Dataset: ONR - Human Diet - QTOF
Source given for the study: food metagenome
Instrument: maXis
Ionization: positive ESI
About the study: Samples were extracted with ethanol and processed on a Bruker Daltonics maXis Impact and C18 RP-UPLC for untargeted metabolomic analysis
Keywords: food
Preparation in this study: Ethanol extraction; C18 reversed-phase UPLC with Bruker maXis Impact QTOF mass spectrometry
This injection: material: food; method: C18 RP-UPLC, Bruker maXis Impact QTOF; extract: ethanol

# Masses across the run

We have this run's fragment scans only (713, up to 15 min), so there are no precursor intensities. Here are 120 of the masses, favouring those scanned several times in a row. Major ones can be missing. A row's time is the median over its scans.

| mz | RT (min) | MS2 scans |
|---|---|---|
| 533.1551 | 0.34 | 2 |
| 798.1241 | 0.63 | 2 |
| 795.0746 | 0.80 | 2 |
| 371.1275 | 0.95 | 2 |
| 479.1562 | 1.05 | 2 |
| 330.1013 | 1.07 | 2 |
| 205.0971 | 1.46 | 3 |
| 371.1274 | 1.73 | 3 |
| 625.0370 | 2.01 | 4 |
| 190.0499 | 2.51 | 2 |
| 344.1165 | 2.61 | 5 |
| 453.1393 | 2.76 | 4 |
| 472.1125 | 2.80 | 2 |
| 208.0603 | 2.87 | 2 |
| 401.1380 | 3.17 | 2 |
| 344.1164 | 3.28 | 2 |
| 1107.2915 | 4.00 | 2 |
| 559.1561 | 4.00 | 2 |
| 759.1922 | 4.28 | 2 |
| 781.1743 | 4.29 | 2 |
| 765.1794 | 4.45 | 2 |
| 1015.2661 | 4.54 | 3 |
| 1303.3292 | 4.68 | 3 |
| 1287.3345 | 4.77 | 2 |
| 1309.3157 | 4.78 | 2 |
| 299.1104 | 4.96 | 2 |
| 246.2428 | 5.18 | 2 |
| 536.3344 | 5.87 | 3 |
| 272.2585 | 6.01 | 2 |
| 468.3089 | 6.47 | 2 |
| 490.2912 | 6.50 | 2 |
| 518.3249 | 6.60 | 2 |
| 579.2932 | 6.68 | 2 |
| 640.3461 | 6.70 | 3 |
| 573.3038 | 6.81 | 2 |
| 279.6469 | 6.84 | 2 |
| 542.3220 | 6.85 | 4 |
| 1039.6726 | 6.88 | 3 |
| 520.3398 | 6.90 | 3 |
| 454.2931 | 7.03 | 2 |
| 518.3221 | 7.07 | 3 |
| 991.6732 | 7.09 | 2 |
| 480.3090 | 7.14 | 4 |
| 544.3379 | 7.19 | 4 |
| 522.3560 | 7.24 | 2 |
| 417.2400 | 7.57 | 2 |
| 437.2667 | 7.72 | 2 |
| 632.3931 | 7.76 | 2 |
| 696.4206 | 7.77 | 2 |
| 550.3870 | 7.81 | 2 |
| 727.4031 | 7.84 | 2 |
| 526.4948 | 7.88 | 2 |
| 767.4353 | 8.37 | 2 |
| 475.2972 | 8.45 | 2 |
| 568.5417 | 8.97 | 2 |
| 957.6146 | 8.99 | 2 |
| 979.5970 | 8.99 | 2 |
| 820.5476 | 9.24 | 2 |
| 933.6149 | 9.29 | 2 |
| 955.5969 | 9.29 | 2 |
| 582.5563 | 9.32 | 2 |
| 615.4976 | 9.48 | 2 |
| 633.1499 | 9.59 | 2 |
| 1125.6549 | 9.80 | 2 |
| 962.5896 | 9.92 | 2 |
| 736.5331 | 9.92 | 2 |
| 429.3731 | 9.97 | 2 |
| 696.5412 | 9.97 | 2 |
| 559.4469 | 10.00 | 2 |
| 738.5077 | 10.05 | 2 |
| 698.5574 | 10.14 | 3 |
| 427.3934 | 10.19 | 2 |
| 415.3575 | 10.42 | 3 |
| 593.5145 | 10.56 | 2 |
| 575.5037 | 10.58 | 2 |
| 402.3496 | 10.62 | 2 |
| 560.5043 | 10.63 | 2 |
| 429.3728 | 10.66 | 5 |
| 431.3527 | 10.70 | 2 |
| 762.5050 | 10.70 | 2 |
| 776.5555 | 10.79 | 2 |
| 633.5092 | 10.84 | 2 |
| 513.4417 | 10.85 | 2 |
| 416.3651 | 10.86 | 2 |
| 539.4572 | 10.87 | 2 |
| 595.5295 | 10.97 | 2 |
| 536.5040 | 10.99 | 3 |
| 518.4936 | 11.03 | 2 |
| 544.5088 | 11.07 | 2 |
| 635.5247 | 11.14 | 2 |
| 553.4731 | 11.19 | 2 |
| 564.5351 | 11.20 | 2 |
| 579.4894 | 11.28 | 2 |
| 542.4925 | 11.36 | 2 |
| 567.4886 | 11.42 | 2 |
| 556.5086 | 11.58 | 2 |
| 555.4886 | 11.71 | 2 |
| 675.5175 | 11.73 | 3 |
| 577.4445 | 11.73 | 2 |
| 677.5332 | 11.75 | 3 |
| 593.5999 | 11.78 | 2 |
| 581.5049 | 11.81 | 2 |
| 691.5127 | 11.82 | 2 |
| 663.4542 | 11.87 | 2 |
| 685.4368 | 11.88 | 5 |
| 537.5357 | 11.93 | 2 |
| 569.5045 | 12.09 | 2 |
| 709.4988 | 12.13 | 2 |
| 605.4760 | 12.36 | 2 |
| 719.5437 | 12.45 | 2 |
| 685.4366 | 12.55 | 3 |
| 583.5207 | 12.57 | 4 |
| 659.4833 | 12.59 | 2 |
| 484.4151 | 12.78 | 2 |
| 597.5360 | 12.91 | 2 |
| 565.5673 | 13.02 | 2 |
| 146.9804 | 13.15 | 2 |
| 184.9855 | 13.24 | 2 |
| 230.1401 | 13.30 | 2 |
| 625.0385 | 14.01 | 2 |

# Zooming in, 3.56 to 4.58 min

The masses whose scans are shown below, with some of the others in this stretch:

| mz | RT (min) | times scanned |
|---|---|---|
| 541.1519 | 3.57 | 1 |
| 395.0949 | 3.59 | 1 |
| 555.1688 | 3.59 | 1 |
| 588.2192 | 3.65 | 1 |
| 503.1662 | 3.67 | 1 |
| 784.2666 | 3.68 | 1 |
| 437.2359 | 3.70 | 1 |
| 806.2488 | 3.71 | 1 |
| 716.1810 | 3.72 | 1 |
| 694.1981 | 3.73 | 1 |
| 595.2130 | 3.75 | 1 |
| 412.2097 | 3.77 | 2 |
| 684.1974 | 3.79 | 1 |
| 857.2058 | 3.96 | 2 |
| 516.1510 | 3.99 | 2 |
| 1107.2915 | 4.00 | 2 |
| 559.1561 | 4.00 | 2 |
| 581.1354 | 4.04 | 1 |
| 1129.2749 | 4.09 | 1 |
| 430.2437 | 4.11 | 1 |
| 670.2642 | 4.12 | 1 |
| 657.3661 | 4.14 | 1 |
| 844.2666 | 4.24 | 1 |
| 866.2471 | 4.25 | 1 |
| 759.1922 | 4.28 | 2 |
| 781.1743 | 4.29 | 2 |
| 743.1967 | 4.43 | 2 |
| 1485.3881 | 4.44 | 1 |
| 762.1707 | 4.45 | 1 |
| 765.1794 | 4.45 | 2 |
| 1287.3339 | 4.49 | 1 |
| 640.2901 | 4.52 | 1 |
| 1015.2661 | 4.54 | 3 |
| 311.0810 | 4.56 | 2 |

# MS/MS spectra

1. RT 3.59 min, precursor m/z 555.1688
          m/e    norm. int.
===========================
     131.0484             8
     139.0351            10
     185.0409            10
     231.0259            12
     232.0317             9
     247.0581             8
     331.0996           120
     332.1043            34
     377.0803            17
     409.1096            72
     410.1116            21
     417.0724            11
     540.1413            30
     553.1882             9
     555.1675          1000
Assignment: C23H32NaO14+; most likely C23H32O14 as [M+Na]+. No structure assigned. (p = 0.78).
Assigned peaks:
  131.0484 C9H7O+
  231.0259 C10H8NaO5+
  247.0581 C11H12NaO5+
  331.0996 C12H20NaO9+
  409.1096 C17H22NaO10+
  555.1675 C23H32NaO14+ precursor

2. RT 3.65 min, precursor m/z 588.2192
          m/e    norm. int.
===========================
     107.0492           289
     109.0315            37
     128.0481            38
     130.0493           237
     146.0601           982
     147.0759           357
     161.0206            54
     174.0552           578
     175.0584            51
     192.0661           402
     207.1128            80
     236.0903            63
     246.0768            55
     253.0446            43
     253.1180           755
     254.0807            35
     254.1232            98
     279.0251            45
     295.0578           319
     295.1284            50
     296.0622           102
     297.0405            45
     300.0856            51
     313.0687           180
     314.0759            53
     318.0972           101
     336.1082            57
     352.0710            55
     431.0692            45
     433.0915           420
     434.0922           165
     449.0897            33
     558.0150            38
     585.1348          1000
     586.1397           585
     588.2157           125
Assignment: By mass alone: 147.0759 C5H11N2O3+, 130.0493 C5H8NO3+, 107.0492 C7H7O+.

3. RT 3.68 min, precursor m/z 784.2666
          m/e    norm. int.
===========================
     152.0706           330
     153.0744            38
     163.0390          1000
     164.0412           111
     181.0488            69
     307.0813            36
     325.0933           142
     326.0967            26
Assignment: Best ion formula, uncertain: C35H46NO19+. (p = 0.64).
Assigned peaks:
  152.0706 C8H10NO2+
  163.0390 C9H7O3+
  181.0488 C9H9O4+
  325.0933 C15H17O8+

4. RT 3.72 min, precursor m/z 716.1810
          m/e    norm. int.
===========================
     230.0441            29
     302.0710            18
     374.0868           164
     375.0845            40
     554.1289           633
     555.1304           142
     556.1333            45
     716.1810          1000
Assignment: Formula candidates: C28H39KNO18+, score 0.41. Losses from the precursor: C6H10O5 to 554.1289.

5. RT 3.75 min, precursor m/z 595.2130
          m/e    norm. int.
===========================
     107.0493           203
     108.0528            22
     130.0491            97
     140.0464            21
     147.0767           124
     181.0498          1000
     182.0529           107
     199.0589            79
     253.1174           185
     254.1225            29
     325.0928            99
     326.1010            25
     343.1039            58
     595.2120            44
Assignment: By mass alone: 147.0767 C5H11N2O3+, 107.0493 C7H7O+.

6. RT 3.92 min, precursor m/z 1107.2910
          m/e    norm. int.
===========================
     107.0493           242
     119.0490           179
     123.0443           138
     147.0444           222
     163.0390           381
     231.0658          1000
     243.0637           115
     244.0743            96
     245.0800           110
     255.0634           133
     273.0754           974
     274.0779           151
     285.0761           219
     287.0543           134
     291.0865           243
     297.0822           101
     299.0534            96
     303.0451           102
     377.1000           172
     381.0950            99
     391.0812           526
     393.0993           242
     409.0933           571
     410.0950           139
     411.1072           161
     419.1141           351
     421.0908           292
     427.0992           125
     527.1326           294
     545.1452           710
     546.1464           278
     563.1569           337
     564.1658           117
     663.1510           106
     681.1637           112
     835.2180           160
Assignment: C60H51O21+; most likely C60H50O21 as [M+H]+. No structure assigned. (p = 0.74).
Assigned peaks:
  107.0493 C7H7O+
  119.0490 C8H7O+
  123.0443 C7H7O2+
  147.0444 C9H7O2+
  163.0390 C9H7O3+
  231.0658 C13H11O4+
  245.0800 C14H13O4+
  273.0754 C15H13O5+
  285.0761 C16H13O5+
  287.0543 C15H11O6+
  291.0865 C15H15O6+
  297.0822 C10H17O10+
  391.0812 C22H15O7+
  409.0933 C22H17O8+
  411.1072 C22H19O8+
  419.1141 C24H19O7+
  421.0908 C23H17O8+
  663.1510 C37H27O12+
  681.1637 C30H33O18+
  835.2180 C52H35O11+
Ranked candidates for C60H50O21 [M+H]+:
  Oc1ccc(C2Oc3c(c(O)cc(O)c3C3c4c(O)cc(O)c(C5c6c(O)cc(O)c(C7c8c(O)cc(O)cc8OC(c8ccc(O)cc8)C7O)c6OC(c6ccc(O)cc6)C5O)c4OC(c4ccc(O)cc4)C3O)C(O)C2O)cc1 (41%)
  Oc1ccc2c(c1)OC(c1ccc(O)c(O)c1)C(O)C2c1cc2c(cc1O)OC(c1ccc(O)c(O)c1)C(O)C2c1c(O)c(C2c3ccc(O)cc3OC(c3ccc(O)c(O)c3)C2O)c(O)c2c1OC(c1ccc(O)c(O)c1)C(O)C2 (9%)
  Oc1ccc(C2Oc3cc(O)cc(O)c3C(OC3c4c(O)cc(O)c(C5c6c(O)cc(O)c(C7c8c(O)cc(O)cc8OC(c8ccc(O)cc8)C7O)c6OC(c6ccc(O)cc6)C5O)c4OC(c4ccc(O)cc4)C3O)C2O)cc1 (in silico) (4%)
  something else (46%)

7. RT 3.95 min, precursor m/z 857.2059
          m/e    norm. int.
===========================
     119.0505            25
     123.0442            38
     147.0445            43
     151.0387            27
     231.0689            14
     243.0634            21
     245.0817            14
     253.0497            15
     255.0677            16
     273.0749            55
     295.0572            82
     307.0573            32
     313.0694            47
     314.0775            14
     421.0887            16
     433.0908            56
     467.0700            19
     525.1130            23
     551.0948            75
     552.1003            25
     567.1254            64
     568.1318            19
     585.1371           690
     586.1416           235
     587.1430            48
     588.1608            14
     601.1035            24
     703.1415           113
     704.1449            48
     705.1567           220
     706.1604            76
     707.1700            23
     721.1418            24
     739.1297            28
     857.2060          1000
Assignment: C45H38NaO16+; most likely C45H38O16 as [M+Na]+. No structure assigned. (p = 0.87).
Assigned peaks:
  123.0442 C7H7O2+
  147.0445 C9H7O2+
  273.0749 C15H13O5+
  295.0572 C15H12NaO5+
  307.0573 C16H12NaO5+
  313.0694 C15H14NaO6+
  551.0948 C29H20NaO10+
  567.1254 C30H24NaO10+
  703.1415 C37H28NaO13+
  705.1567 C37H30NaO13+
  857.2060 C45H38NaO16+ precursor
Ranked candidates for C45H38O16 [M+Na]+:
  Fisetinidol-(4beta->8)-catechin-(6->4beta)-ent-fisetinidol, Oc1ccc2c(c1)OC(c1ccc(O)c(O)c1)C(O)C2c1c(O)c2c(c(C3c4ccc(O)cc4OC(c4ccc(O)c(O)c4)C3O)c1O)OC(c1ccc(O)c(O)c1)C(O)C2 (18%)
  Oc1ccc(C2Oc3c(ccc(O)c3O)C(OC3c4cc(C5c6ccc(O)c(O)c6OC(c6ccc(O)cc6)C5O)c(O)c(O)c4OC(c4ccc(O)cc4)C3O)C2O)cc1 (4%)
  Oc1ccc(C2c3c(c4c(c5c3OC(c3ccc(O)c(O)c3)C(O)C5c3ccc(O)cc3O)OC(c3ccc(O)c(O)c3)C(O)C4)OC(c3ccc(O)c(O)c3)C2O)c(O)c1 (4%)
  something else (74%)

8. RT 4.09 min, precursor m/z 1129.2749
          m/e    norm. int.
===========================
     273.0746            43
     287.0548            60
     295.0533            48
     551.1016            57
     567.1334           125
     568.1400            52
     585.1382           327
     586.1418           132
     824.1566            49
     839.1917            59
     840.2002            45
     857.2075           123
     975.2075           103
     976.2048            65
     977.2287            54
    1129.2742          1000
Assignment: Best ion formula, uncertain: C60H50NaO21+. This ion alone may not settle the call.

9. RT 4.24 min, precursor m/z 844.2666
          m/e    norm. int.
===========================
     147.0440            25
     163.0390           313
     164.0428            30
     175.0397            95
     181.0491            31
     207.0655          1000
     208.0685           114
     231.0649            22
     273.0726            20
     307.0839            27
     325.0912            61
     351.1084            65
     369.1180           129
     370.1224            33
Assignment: C40H46NO19+; most likely C40H42O19 as [M+NH4]+. No structure assigned. (p = 0.84).
Assigned peaks:
  163.0390 C9H7O3+
  175.0397 C10H7O3+
  207.0655 C11H11O4+
  325.0912 C15H17O8+
  351.1084 C17H19O8+
  369.1180 C17H21O9+

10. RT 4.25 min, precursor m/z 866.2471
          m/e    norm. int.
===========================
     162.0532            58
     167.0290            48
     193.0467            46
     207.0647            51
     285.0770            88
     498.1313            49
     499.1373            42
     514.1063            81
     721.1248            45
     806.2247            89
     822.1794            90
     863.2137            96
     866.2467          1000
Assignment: Ion formula C40H45NNaO19+; adduct and structure open. This ion alone may not settle the call. (p = 0.93).
Assigned peaks:
  162.0532 C7H9NNaO2+
  193.0467 C8H10NaO4+
  207.0647 C11H11O4+
  285.0770 C16H13O5+
  498.1313 C14H28NO18+
  514.1063 C17H24NO17+
  721.1248 C32H28NNaO17+•
  806.2247 C38H41NNaO17+ (loss of C2H4O2)
  866.2467 C40H45NNaO19+ precursor

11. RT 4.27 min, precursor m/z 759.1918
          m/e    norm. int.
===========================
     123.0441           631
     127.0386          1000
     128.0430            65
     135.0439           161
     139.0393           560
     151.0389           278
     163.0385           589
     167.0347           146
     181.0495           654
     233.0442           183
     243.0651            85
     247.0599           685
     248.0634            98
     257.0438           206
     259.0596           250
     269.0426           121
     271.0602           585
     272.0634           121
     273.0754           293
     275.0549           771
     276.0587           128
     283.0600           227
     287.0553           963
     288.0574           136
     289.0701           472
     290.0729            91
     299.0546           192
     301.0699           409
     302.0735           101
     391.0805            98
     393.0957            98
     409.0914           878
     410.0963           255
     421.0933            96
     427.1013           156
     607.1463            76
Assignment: C39H35O16+; most likely C39H34O16 as [M+H]+. No structure assigned. (p = 0.99).
Assigned peaks:
  123.0441 C7H7O2+
  127.0386 C6H7O3+
  135.0439 C8H7O2+
  139.0393 C7H7O3+
  151.0389 C8H7O3+
  163.0385 C9H7O3+
  167.0347 C8H7O4+
  181.0495 C9H9O4+
  233.0442 C12H9O5+
  243.0651 C14H11O4+
  247.0599 C13H11O5+
  257.0438 C14H9O5+
  259.0596 C14H11O5+
  271.0602 C15H11O5+
  273.0754 C15H13O5+
  275.0549 C14H11O6+
  283.0600 C16H11O5+
  287.0553 C15H11O6+
  289.0701 C15H13O6+
  299.0546 C16H11O6+
  301.0699 C16H13O6+
  391.0805 C22H15O7+
  393.0957 C22H17O7+
  409.0914 C22H17O8+
  421.0933 C23H17O8+
  427.1013 C22H19O9+
  607.1463 C31H27O13+

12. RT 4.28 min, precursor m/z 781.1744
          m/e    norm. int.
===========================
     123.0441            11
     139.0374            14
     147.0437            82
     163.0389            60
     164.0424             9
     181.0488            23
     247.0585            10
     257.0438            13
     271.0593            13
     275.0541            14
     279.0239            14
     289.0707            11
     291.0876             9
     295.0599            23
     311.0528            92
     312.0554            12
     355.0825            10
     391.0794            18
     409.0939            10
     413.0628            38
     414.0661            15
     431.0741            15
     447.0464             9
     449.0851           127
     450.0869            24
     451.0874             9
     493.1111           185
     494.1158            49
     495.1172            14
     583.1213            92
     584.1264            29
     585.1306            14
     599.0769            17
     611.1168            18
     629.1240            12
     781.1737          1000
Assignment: Elutes with scan 11, and the two masses fit one molecule, C39H34O16, as [M+H]+ there and [M+Na]+ here. That would make the ion C39H34NaO16+.
Assigned peaks:
  123.0441 C7H7O2+
  139.0374 C5H8NaO3+
  147.0437 C9H7O2+
  163.0389 C9H7O3+
  181.0488 C9H9O4+
  247.0585 C11H12NaO5+
  257.0438 C14H9O5+
  271.0593 C15H11O5+
  275.0541 C14H11O6+
  289.0707 C15H13O6+
  291.0876 C15H15O6+
  295.0599 C17H11O5+
  311.0528 C15H12NaO6+
  355.0825 C19H15O7+
  391.0794 C20H16NaO7+
  413.0628 C22H14NaO7+
  431.0741 C22H16NaO8+
  583.1213 C30H24NaO11+
  781.1737 C39H34NaO16+ precursor

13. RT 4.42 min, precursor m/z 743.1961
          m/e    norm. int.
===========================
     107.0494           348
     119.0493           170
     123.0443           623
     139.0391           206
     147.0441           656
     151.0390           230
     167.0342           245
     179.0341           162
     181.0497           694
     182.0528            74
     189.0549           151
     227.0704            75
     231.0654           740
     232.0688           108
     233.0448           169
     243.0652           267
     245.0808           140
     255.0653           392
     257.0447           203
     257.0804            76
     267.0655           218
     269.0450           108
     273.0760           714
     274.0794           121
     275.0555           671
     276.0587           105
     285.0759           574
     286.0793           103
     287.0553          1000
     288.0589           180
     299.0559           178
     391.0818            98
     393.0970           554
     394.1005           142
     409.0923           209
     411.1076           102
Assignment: C39H35O15+; most likely C39H34O15 as [M+H]+. No structure assigned. (p = 0.95). Likely class: Flavonoids.
Assigned peaks:
  107.0494 C7H7O+
  119.0493 C8H7O+
  123.0443 C7H7O2+
  139.0391 C7H7O3+
  147.0441 C9H7O2+
  151.0390 C8H7O3+
  167.0342 C8H7O4+
  179.0341 C9H7O4+
  181.0497 C9H9O4+
  189.0549 C11H9O3+
  227.0704 C14H11O3+
  231.0654 C13H11O4+
  233.0448 C12H9O5+
  243.0652 C14H11O4+
  245.0808 C14H13O4+
  255.0653 C15H11O4+
  257.0447 C14H9O5+
  257.0804 C15H13O4+
  267.0655 C16H11O4+
  269.0450 C15H9O5+
  273.0760 C15H13O5+
  275.0555 C14H11O6+
  285.0759 C16H13O5+
  287.0553 C15H11O6+
  299.0559 C16H11O6+
  391.0818 C22H15O7+
  393.0970 C22H17O7+
  409.0923 C22H17O8+
  411.1076 C22H19O8+

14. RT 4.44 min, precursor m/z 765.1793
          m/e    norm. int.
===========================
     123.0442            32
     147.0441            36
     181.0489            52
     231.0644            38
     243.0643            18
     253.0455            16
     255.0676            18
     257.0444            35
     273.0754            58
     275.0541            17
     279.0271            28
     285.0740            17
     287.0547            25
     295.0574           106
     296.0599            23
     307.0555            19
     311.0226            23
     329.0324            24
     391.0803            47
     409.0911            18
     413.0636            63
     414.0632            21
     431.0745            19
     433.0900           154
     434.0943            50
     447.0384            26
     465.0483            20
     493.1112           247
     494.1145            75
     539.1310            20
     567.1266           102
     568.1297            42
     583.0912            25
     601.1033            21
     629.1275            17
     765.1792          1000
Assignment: Appears at about the same time as scan 13, and together they fit one molecule, C39H34O15, as [M+H]+ there and [M+Na]+ here. So this ion is probably C39H34NaO15+.
Assigned peaks:
  123.0442 C7H7O2+
  147.0441 C9H7O2+
  181.0489 C9H9O4+
  231.0644 C13H11O4+
  243.0643 C14H11O4+
  257.0444 C14H9O5+
  273.0754 C15H13O5+
  275.0541 C14H11O6+
  279.0271 C14H8NaO5+
  285.0740 C14H14NaO5+
  287.0547 C15H11O6+
  295.0574 C15H12NaO5+
  311.0226 C7H12NaO12+
  413.0636 C22H14NaO7+
  431.0745 C22H16NaO8+
  433.0900 C22H18NaO8+
  447.0384 C14H16NaO15+
  539.1310 C29H24NaO9+
  765.1792 C39H34NaO15+ precursor
Ranked candidates for C39H34O15 [M+Na]+:
  COc1cc(C(=O)OC2Cc3c(O)cc(O)c(C4c5c(O)cc(O)cc5OC(c5ccc(O)cc5)C4O)c3OC2c2ccc(O)c(O)c2)cc(O)c1OC (8%)
  COc1cc(C(=O)OC2Cc3c(O)cc(O)c(C4c5ccc(O)cc5OC(c5ccc(O)c(O)c5)C4O)c3OC2c2ccc(O)c(O)c2)cc(OC)c1O (in silico) (6%)
  COc1cc(C(=O)OC2Cc3c(O)cc(O)c(C4CC(c5ccc(O)c(O)c5)Oc5cc(O)cc(O)c54)c3OC2c2ccc(O)c(O)c2)cc(O)c1OC (5%)
  something else (81%)

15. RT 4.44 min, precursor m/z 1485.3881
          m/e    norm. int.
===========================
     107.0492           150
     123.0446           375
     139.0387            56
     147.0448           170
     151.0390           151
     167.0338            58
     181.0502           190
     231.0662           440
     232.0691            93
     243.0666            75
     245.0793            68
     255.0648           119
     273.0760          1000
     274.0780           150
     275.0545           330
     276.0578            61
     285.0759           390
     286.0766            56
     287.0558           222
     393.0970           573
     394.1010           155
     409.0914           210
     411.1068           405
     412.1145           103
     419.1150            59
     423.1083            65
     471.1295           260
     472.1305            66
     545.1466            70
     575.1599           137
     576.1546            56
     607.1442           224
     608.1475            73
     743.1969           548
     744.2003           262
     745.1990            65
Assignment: Comes out with scan 13, and the two masses fit one molecule, C39H34O15, as [M+H]+ there and [2M+H]+ here. So this ion is probably C78H69O30+.
Assigned peaks:
  107.0492 C7H7O+
  123.0446 C7H7O2+
  139.0387 C7H7O3+
  147.0448 C9H7O2+
  151.0390 C8H7O3+
  167.0338 C8H7O4+
  181.0502 C9H9O4+
  231.0662 C13H11O4+
  255.0648 C15H11O4+
  273.0760 C15H13O5+
  275.0545 C14H11O6+
  285.0759 C16H13O5+
  287.0558 C15H11O6+
  393.0970 C22H17O7+
  409.0914 C22H17O8+
  411.1068 C22H19O8+
  412.1145 C22H20O8+•
  423.1083 C23H19O8+
  471.1295 C24H23O10+

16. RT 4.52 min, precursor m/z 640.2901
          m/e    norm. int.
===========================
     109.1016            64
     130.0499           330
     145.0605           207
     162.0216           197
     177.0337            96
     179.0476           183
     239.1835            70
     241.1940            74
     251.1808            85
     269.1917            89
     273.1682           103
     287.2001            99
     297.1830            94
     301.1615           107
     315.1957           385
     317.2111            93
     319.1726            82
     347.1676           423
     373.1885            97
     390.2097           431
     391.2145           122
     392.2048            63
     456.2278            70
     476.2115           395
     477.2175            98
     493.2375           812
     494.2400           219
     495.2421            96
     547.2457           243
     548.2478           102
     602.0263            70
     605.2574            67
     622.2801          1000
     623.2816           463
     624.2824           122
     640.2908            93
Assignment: Best ion formula, uncertain: C30H46N3O10S+. (p = 0.89).
Assigned peaks:
  109.1016 C8H13+
  130.0499 C5H8NO3+
  145.0605 C5H9N2O3+
  162.0216 C5H8NO3S+
  239.1835 C15H27S+
  273.1682 C18H25S+
  287.2001 C19H27O2+
  315.1957 C20H27O3+
  317.2111 C20H29O3+
  319.1726 C19H27O2S+
  373.1885 C15H33O8S+
  476.2115 C25H34NO6S+
  493.2375 C25H37N2O6S+
  547.2457 C28H39N2O7S+ (loss of C2H7NO3)
  622.2801 C30H44N3O9S+ (loss of H2O)
  640.2908 C30H46N3O10S+ precursor

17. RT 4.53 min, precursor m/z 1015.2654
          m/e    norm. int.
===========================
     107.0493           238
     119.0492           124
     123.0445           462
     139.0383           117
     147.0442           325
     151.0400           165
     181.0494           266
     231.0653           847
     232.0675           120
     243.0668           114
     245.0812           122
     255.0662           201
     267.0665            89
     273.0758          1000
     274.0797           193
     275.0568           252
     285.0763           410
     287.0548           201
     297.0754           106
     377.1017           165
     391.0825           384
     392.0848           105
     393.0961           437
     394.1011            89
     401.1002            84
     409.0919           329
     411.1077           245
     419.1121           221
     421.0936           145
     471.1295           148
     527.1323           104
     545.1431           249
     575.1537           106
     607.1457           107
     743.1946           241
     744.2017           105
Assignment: Best ion formula, uncertain: C54H47O20+. (p = 0.69).
Assigned peaks:
  107.0493 C7H7O+
  119.0492 C8H7O+
  123.0445 C7H7O2+
  139.0383 C7H7O3+
  147.0442 C9H7O2+
  151.0400 C8H7O3+
  181.0494 C9H9O4+
  231.0653 C13H11O4+
  245.0812 C14H13O4+
  255.0662 C15H11O4+
  273.0758 C15H13O5+
  285.0763 C16H13O5+
  287.0548 C15H11O6+
  297.0754 C17H13O5+
  377.1017 C22H17O6+
  391.0825 C22H15O7+
  393.0961 C22H17O7+
  409.0919 C22H17O8+
  411.1077 C22H19O8+
  419.1121 C24H19O7+
  421.0936 C23H17O8+
  471.1295 C24H23O10+
  575.1537 C31H27O11+
  607.1457 C31H27O13+
  744.2017 C46H32O10+•

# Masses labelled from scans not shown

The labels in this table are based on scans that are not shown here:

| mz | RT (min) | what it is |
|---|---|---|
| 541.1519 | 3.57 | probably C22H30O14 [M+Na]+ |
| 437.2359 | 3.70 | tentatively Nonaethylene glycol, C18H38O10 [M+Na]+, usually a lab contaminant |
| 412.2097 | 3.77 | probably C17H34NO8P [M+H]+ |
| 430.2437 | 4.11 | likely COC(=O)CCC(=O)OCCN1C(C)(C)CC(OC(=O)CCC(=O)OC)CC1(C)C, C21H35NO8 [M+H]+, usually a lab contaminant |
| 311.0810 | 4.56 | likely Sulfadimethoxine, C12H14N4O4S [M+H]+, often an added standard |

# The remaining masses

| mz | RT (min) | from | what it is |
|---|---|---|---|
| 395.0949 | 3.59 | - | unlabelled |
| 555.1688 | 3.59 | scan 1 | probably C23H32O14 [M+Na]+ |
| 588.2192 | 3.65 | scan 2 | unlabelled |
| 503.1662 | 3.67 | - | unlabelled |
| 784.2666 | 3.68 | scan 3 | tentatively C35H46NO19+ |
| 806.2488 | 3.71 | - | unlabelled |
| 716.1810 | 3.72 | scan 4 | unlabelled |
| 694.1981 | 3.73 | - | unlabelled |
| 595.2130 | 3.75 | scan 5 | unlabelled |
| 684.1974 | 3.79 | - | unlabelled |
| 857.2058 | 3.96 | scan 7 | probably C45H38O16 [M+Na]+ |
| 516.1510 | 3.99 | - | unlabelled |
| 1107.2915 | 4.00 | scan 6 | probably C60H50O21 [M+H]+ |
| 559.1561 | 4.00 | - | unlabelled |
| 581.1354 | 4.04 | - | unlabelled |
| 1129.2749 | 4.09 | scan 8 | tentatively C60H50NaO21+ |
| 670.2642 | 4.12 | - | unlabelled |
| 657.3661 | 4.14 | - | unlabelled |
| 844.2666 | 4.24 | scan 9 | probably C40H42O19 [M+NH4]+ |
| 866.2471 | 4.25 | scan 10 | probably C40H45NNaO19+ |
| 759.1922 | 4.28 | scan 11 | probably C39H34O16 [M+H]+ |
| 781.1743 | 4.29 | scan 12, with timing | probably [M+Na]+ of the molecule that gives 759.1922 (C39H34O16) |
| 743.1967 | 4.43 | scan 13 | probably C39H34O15 [M+H]+ |
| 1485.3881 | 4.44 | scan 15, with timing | probably [2M+H]+ of the molecule that gives 743.1967 (C39H34O15) |
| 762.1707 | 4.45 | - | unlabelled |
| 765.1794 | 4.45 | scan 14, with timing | probably [M+Na]+ of the molecule that gives 743.1967 (C39H34O15) |
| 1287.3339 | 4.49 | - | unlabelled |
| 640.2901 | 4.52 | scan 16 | tentatively C30H46N3O10S+ |
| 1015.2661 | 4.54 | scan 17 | tentatively C54H47O20+ |

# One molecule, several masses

- At 4.28 min, 2 masses probably come from one molecule, C39H34O16: 759.1922 [M+H]+ and 781.1743 [M+Na]+.
- At 4.43 min, 3 masses probably come from one molecule, C39H34O15: 743.1967 [M+H]+, 765.1794 [M+Na]+ and 1485.3881 [2M+H]+.